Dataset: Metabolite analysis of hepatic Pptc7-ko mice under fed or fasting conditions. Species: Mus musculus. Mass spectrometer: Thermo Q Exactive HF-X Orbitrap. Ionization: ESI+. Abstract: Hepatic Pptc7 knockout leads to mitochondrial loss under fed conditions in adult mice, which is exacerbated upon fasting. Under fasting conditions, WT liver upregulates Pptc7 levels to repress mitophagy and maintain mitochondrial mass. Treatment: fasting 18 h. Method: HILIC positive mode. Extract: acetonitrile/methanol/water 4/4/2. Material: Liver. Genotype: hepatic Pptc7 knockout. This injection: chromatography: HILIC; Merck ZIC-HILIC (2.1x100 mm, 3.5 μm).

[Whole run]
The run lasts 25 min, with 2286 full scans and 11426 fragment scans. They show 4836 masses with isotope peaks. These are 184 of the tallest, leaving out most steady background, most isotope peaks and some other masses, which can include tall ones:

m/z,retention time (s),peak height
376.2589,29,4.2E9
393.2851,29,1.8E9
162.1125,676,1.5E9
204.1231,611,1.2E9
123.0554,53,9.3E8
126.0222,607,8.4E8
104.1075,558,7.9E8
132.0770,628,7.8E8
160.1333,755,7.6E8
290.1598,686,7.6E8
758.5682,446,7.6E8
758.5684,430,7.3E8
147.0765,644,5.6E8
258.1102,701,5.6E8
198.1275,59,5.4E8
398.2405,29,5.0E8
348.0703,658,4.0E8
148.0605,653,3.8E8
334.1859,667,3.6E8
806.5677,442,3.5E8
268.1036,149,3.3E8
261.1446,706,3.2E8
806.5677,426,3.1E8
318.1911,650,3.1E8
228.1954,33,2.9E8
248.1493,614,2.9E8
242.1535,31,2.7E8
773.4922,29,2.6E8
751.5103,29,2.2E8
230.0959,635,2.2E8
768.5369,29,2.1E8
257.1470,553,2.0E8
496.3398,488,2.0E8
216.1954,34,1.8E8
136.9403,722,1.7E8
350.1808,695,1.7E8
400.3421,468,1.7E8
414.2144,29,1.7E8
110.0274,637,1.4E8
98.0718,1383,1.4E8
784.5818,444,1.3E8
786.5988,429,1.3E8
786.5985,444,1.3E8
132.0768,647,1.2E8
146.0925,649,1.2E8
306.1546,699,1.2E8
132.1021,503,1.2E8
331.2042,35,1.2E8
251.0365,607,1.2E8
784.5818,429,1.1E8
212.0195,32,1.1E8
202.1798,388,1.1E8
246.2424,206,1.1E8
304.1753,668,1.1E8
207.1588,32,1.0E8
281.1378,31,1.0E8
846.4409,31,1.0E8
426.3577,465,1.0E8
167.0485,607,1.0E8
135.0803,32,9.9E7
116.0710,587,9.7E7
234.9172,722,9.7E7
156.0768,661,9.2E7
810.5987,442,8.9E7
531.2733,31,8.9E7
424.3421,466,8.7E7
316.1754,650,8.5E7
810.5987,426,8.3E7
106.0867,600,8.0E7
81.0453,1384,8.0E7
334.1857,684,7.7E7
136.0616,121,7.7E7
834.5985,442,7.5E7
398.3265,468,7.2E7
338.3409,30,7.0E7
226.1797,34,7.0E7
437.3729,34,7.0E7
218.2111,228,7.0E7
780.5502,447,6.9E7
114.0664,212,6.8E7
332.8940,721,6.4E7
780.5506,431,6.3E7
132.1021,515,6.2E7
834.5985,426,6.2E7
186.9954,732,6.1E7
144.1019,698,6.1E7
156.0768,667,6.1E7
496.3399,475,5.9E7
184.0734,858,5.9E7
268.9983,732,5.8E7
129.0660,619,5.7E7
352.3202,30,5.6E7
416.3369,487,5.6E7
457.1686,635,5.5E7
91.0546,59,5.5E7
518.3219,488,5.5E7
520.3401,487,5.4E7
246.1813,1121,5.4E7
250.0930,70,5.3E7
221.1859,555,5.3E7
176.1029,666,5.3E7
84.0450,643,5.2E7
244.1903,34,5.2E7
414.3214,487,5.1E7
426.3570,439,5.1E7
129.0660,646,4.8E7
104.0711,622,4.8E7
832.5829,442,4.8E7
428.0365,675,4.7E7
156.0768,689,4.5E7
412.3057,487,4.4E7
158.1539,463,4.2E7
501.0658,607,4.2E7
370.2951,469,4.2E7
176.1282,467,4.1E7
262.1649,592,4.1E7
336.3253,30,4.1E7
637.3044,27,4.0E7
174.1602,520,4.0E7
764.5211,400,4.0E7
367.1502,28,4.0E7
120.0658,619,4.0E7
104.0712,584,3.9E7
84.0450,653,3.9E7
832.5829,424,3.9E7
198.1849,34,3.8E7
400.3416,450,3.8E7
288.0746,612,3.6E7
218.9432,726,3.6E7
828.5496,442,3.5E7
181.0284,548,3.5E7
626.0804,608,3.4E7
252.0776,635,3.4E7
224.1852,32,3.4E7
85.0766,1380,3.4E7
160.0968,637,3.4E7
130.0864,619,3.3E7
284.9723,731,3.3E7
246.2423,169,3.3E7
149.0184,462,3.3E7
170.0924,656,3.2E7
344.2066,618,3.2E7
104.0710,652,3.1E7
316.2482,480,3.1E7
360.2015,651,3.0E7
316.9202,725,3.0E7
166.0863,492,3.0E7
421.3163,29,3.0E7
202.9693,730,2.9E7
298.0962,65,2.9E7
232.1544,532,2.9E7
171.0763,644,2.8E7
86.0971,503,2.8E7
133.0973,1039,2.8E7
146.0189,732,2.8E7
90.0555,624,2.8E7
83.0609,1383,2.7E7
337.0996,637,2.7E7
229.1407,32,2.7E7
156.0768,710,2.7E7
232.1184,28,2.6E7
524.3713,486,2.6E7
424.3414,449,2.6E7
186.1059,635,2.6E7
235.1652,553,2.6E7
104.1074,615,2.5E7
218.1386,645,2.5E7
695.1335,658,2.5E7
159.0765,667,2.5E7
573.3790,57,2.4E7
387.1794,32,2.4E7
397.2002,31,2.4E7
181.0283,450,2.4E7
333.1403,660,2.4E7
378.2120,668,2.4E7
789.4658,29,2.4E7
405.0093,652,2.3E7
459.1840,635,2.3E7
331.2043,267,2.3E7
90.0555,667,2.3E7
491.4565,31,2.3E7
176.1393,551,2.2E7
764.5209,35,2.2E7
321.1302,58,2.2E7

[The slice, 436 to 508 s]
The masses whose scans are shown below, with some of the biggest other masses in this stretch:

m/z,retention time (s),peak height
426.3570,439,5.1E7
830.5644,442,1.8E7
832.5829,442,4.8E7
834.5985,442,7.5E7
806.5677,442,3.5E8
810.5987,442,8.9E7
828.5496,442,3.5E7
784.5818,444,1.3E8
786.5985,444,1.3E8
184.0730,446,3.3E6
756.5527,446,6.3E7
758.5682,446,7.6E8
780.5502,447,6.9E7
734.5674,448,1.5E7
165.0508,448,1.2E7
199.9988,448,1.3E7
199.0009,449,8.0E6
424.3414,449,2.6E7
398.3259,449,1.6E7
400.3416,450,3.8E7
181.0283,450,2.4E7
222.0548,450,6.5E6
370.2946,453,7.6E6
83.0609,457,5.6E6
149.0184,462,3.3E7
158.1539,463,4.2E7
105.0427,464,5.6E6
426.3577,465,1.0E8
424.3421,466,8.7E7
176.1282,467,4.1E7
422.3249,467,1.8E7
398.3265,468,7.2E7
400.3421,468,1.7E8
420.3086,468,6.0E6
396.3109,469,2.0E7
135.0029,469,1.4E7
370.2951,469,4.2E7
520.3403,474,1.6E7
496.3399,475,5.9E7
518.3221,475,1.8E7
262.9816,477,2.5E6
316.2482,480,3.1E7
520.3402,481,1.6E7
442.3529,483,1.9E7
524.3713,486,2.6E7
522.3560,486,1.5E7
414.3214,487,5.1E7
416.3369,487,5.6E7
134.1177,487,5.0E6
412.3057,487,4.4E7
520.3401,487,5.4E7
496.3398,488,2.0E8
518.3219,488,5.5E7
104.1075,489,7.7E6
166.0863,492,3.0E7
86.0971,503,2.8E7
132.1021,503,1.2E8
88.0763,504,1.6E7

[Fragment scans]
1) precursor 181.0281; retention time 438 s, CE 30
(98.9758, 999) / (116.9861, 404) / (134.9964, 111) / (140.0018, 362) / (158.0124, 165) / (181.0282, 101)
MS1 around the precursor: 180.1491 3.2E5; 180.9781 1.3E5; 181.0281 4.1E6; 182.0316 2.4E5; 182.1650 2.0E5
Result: Reads as calcium adduct ion (CaC6H9N2O2+). Confidence 0.89.

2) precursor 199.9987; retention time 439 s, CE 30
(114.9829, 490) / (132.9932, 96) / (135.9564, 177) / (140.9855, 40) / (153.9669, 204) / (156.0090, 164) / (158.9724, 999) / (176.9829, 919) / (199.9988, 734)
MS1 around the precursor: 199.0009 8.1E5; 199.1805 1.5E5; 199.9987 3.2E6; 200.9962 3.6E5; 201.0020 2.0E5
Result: Likely inorganic or metal-containing ion. Confidence 0.80.

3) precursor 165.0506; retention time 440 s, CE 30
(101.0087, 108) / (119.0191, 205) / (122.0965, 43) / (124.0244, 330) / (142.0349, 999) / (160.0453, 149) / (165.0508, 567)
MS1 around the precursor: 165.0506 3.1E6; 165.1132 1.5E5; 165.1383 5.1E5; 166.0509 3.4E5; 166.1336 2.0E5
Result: Reads as magnesium adduct ion (MgC6H9N2O2+). Confidence 0.94.

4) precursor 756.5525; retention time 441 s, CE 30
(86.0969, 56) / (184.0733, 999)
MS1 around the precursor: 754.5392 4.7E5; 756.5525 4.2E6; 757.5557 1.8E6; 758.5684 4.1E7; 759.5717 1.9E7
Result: Ion C42H79NO8P+, likely [M+H]+ of C42H78NO8P; structure open. Confidence 0.93. Class: Glycerophospholipids.
Fragment ions: 86.0969 C5H12N+; 184.0733 C5H15NO4P+

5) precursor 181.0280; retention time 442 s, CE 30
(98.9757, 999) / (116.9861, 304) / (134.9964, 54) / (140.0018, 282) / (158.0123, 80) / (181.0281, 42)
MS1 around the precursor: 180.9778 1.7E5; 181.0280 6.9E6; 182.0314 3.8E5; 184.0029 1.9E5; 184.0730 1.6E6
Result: Reads as calcium adduct ion (CaC6H9N2O2+). Confidence 0.89.

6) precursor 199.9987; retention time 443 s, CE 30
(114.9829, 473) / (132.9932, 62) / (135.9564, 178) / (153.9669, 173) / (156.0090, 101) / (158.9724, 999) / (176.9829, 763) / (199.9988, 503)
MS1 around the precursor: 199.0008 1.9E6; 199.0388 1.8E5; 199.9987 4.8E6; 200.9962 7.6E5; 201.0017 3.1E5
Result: Likely inorganic or metal-containing ion. Confidence 0.80.

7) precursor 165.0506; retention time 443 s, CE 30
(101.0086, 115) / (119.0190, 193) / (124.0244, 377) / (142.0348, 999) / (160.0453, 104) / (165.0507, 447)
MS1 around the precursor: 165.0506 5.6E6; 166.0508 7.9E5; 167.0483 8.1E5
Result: Reads as magnesium adduct ion (MgC6H9N2O2+). Confidence 0.94.

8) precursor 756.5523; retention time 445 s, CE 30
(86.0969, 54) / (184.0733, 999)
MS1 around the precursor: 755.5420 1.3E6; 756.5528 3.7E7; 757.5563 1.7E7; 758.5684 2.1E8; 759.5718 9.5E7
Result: Ion C42H79NO8P+, likely [M+H]+ of C42H78NO8P; structure open. Confidence 0.93. Class: Glycerophospholipids.
Fragment ions: 86.0969 C5H12N+; 184.0733 C5H15NO4P+

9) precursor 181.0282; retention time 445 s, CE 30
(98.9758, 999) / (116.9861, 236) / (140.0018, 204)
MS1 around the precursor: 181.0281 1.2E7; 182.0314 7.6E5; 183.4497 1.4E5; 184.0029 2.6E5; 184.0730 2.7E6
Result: Reads as calcium adduct ion (CaC6H9N2O2+). Confidence 0.89.

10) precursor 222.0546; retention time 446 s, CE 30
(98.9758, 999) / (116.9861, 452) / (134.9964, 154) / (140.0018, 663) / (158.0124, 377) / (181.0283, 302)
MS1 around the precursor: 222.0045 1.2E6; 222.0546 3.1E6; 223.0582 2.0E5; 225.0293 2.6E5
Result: Reads as calcium adduct ion (CaC8H12N3O2+). Confidence 0.70.

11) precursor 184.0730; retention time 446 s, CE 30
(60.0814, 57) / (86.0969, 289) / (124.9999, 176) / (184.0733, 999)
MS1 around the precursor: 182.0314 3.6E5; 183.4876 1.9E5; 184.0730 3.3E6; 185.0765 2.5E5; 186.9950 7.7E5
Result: Elutes with scan 4, which has this ion among its fragments, so it may be a piece formed before the scan. Going by this scan only: Composition C5H15NO4P+; not identified further. Confidence 1.00.
Possible structures for C5H14NO4P [M]+ (probability): 48% Phosphocholine, C[N+](C)(C)CCOP(=O)([O-])O; 52% none of these
Fragment ions: 60.0814 C3H10N+; 86.0969 C5H12N+ (loss of H3PO4); 124.9999 C2H6O4P+ (loss of C3H9N); 184.0733 precursor

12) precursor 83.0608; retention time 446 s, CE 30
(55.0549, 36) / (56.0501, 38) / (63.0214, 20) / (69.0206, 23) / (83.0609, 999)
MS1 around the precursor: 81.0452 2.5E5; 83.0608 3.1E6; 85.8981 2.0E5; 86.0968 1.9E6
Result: Best ion formula, uncertain: C4H7N2+.

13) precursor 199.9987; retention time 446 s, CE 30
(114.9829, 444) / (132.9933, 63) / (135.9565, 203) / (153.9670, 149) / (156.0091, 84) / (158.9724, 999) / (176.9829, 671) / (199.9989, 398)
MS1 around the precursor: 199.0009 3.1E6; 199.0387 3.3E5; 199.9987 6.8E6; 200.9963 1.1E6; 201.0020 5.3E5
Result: Likely inorganic or metal-containing ion. Confidence 0.80.

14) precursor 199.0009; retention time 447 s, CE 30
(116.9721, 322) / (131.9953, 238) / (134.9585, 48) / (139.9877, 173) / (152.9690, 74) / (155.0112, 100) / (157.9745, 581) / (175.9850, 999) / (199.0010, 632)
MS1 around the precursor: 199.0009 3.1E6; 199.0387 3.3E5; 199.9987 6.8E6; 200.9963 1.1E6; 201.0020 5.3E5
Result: Likely inorganic or metal-containing ion. Confidence 0.80.

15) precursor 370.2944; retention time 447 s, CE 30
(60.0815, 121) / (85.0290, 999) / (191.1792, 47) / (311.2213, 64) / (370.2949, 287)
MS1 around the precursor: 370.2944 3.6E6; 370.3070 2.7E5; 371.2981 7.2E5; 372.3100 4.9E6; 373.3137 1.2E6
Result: Ion C21H40NO4+, likely [M]+ of C21H40NO4; structure open. Confidence 0.89. Class: Fatty Acyls.
Fragment ions: 60.0815 C3H10N+; 85.0290 C4H5O2+; 191.1792 C14H23+; 311.2213 C18H31O4+ (loss of C3H9N); 370.2949 precursor

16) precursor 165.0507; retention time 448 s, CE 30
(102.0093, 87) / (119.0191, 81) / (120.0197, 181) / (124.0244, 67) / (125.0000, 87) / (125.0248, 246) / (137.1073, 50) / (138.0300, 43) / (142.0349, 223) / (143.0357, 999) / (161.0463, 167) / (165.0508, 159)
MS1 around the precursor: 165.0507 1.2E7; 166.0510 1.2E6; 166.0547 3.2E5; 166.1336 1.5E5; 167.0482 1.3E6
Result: Reads as magnesium adduct ion (MgC6H9N2O2+). This scan alone may not settle the call. Confidence 0.92.

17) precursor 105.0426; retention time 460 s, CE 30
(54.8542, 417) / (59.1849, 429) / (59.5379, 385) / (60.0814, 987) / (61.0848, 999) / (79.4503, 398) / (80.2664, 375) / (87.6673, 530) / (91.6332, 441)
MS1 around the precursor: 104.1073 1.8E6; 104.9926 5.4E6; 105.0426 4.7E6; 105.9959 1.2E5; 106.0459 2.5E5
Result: Best ion formula, uncertain: C4H6N2Na+. Another ion of the same compound would help confirm this. Some main peaks are unassigned, so the spectrum may be mixed. The spectrum may be mixed.

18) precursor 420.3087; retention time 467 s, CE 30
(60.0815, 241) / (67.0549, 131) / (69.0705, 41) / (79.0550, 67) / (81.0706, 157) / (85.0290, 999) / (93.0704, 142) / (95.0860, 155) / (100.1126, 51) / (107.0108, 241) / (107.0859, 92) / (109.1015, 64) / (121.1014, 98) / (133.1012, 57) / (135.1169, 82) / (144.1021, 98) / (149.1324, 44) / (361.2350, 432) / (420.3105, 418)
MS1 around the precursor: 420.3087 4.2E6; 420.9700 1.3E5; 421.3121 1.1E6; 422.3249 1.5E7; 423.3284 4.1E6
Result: Likely the lipid CAR 16:1 (C23H43NO4, [M+Na]+). Another ion of the same compound would help confirm this. Confidence 0.88.
Fragment ions: 60.0815 C3H10N+; 67.0549 C5H7+; 69.0705 C5H9+; 79.0550 C6H7+; 81.0706 C6H9+; 85.0290 C4H5O2+; 93.0704 C7H9+; 95.0860 C7H11+; 100.1126 C6H14N+; 107.0108 C4H4NaO2+; 107.0859 C8H11+; 109.1015 C8H13+; 121.1014 C9H13+; 133.1012 C10H13+; 135.1169 C10H15+; 144.1021 C7H14NO2+; 149.1324 C11H17+; 361.2350 C20H34NaO4+ (loss of C3H9N); 420.3105 precursor

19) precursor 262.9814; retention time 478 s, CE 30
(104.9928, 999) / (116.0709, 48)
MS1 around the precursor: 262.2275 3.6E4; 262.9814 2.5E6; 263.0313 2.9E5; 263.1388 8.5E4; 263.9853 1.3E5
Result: Formula candidates: C5H4N4O7P+, score 0.11.

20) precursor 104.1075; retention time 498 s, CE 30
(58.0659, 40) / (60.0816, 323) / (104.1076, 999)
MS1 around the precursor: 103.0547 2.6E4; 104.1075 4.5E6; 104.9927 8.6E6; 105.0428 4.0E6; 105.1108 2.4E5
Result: C5H14NO, seen as [M]+; assigned to Choline, C[N+](C)(C)CCO. Confidence 0.93. Class: Organonitrogen compounds.
Possible structures for C5H14NO [M]+ (probability): 93% Choline, C[N+](C)(C)CCO; 7% none of these
Fragment ions: 58.0659 C3H8N+ dimethyliminium; 60.0816 C3H10N+ protonated trimethylamine; 104.1076 precursor

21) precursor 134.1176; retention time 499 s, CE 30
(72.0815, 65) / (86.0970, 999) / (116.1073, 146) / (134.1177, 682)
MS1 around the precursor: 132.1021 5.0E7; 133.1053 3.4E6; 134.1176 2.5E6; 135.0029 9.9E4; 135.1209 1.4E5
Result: Composition C6H16NO2+; not identified further. Confidence 1.00. Class: Organonitrogen compounds.
Fragment ions: 72.0815 C4H10N+ (loss of C2H6O2); 86.0970 C5H12N+ (loss of CH4O2); 116.1073 C6H14NO+ (loss of H2O); 134.1177 precursor

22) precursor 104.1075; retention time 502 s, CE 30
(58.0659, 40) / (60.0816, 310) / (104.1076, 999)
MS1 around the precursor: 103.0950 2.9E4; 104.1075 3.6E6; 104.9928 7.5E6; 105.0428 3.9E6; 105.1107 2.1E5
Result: C5H14NO, seen as [M]+; assigned to Choline, C[N+](C)(C)CCO. Confidence 0.93. Class: Organonitrogen compounds.
Possible structures for C5H14NO [M]+ (probability): 93% Choline, C[N+](C)(C)CCO; 7% none of these
Fragment ions: 58.0659 C3H8N+ dimethyliminium; 60.0816 C3H10N+ protonated trimethylamine; 104.1076 precursor

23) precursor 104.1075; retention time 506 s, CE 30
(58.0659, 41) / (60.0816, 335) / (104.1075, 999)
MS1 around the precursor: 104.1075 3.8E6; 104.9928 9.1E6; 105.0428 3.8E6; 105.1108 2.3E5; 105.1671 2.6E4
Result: C5H14NO, seen as [M]+; assigned to Choline, C[N+](C)(C)CCO. Confidence 0.93. Class: Organonitrogen compounds.
Possible structures for C5H14NO [M]+ (probability): 93% Choline, C[N+](C)(C)CCO; 7% none of these
Fragment ions: 58.0659 C3H8N+ dimethyliminium; 60.0816 C3H10N+ protonated trimethylamine; 104.1075 precursor

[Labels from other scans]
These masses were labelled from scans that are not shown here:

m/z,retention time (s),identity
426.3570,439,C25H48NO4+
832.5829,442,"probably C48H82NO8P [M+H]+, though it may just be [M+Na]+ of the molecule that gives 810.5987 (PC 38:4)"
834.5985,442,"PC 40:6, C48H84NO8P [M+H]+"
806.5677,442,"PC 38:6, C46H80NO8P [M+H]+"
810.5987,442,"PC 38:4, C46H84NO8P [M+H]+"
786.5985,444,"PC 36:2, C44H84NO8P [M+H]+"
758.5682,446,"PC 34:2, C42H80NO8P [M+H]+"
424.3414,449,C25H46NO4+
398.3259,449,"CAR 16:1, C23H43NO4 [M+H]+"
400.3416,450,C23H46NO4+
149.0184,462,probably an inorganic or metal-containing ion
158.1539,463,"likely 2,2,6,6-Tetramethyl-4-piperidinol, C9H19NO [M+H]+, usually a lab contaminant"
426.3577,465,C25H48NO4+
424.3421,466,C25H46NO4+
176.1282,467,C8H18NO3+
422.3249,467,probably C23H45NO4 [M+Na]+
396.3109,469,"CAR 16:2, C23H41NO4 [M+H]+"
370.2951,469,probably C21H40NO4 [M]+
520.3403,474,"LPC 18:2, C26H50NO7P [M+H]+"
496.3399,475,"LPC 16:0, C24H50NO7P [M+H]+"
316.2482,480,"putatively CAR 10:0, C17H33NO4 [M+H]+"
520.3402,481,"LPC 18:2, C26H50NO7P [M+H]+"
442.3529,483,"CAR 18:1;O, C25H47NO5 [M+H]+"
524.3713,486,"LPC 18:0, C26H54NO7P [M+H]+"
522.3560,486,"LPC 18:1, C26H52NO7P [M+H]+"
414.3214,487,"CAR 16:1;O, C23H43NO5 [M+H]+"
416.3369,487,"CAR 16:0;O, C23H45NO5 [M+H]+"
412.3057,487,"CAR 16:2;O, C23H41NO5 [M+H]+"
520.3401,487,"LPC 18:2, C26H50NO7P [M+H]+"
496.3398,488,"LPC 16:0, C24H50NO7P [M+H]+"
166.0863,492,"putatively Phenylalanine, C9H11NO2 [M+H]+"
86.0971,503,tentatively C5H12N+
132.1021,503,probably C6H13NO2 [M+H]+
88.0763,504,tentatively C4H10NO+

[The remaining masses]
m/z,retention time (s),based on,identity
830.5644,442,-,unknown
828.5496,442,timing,probably [M+Na]+ of the molecule that gives 806.5677 (PC 38:6)
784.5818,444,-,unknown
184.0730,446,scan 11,C5H15NO4P+
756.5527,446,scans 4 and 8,probably C42H78NO8P [M+H]+
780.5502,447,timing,probably [M+Na]+ of the molecule that gives 758.5682 (PC 34:2)
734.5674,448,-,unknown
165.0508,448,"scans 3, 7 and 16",probably a magnesium adduct ion
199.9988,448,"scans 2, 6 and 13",probably an inorganic or metal-containing ion
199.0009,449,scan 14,probably an inorganic or metal-containing ion
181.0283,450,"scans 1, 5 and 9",probably a calcium adduct ion
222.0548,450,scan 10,probably a calcium adduct ion
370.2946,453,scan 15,probably C21H40NO4 [M]+
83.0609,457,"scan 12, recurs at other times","tentatively C4H7N2+ (perhaps background, or a peak's tail)"
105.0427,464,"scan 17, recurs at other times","tentatively C4H6N2Na+ (the spectrum may be mixed) (perhaps background, or a peak's tail)"
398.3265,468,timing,probably [M+H]+ of the molecule that gives 420.3086 (likely CAR 16:1)
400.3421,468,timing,probably [M+H]+ of the molecule that gives 422.3249 (C23H45NO4)
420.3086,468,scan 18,"likely CAR 16:1, C23H43NO4 [M+Na]+"
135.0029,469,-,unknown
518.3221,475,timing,probably [M+Na]+ of the molecule that gives 496.3399 (LPC 16:0)
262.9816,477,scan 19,unknown
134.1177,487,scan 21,C6H16NO2+
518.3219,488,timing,probably [M+Na]+ of the molecule that gives 496.3398 (LPC 16:0)
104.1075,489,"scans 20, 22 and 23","Choline, C5H14NO [M]+"

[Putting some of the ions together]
- At 442 s, 2 masses probably come from one molecule, PC 38:6 (C46H80NO8P): 806.5677 [M+H]+ and 828.5496 [M+Na]+.
- At 446 s, 2 masses probably come from one molecule, PC 34:2 (C42H80NO8P): 758.5682 [M+H]+ and 780.5502 [M+Na]+.
- At 467 s, 2 masses probably come from one molecule, C23H45NO4: 422.3249 [M+Na]+ and 400.3421 [M+H]+.
- At 468 s, 2 masses probably come from one molecule, likely CAR 16:1 (C23H43NO4): 420.3086 [M+Na]+ and 398.3265 [M+H]+.
- At 475 s, 2 masses probably come from one molecule, LPC 16:0 (C24H50NO7P): 496.3399 [M+H]+ and 518.3221 [M+Na]+.
- At 488 s, 2 masses probably come from one molecule, LPC 16:0 (C24H50NO7P): 496.3398 [M+H]+ and 518.3219 [M+Na]+.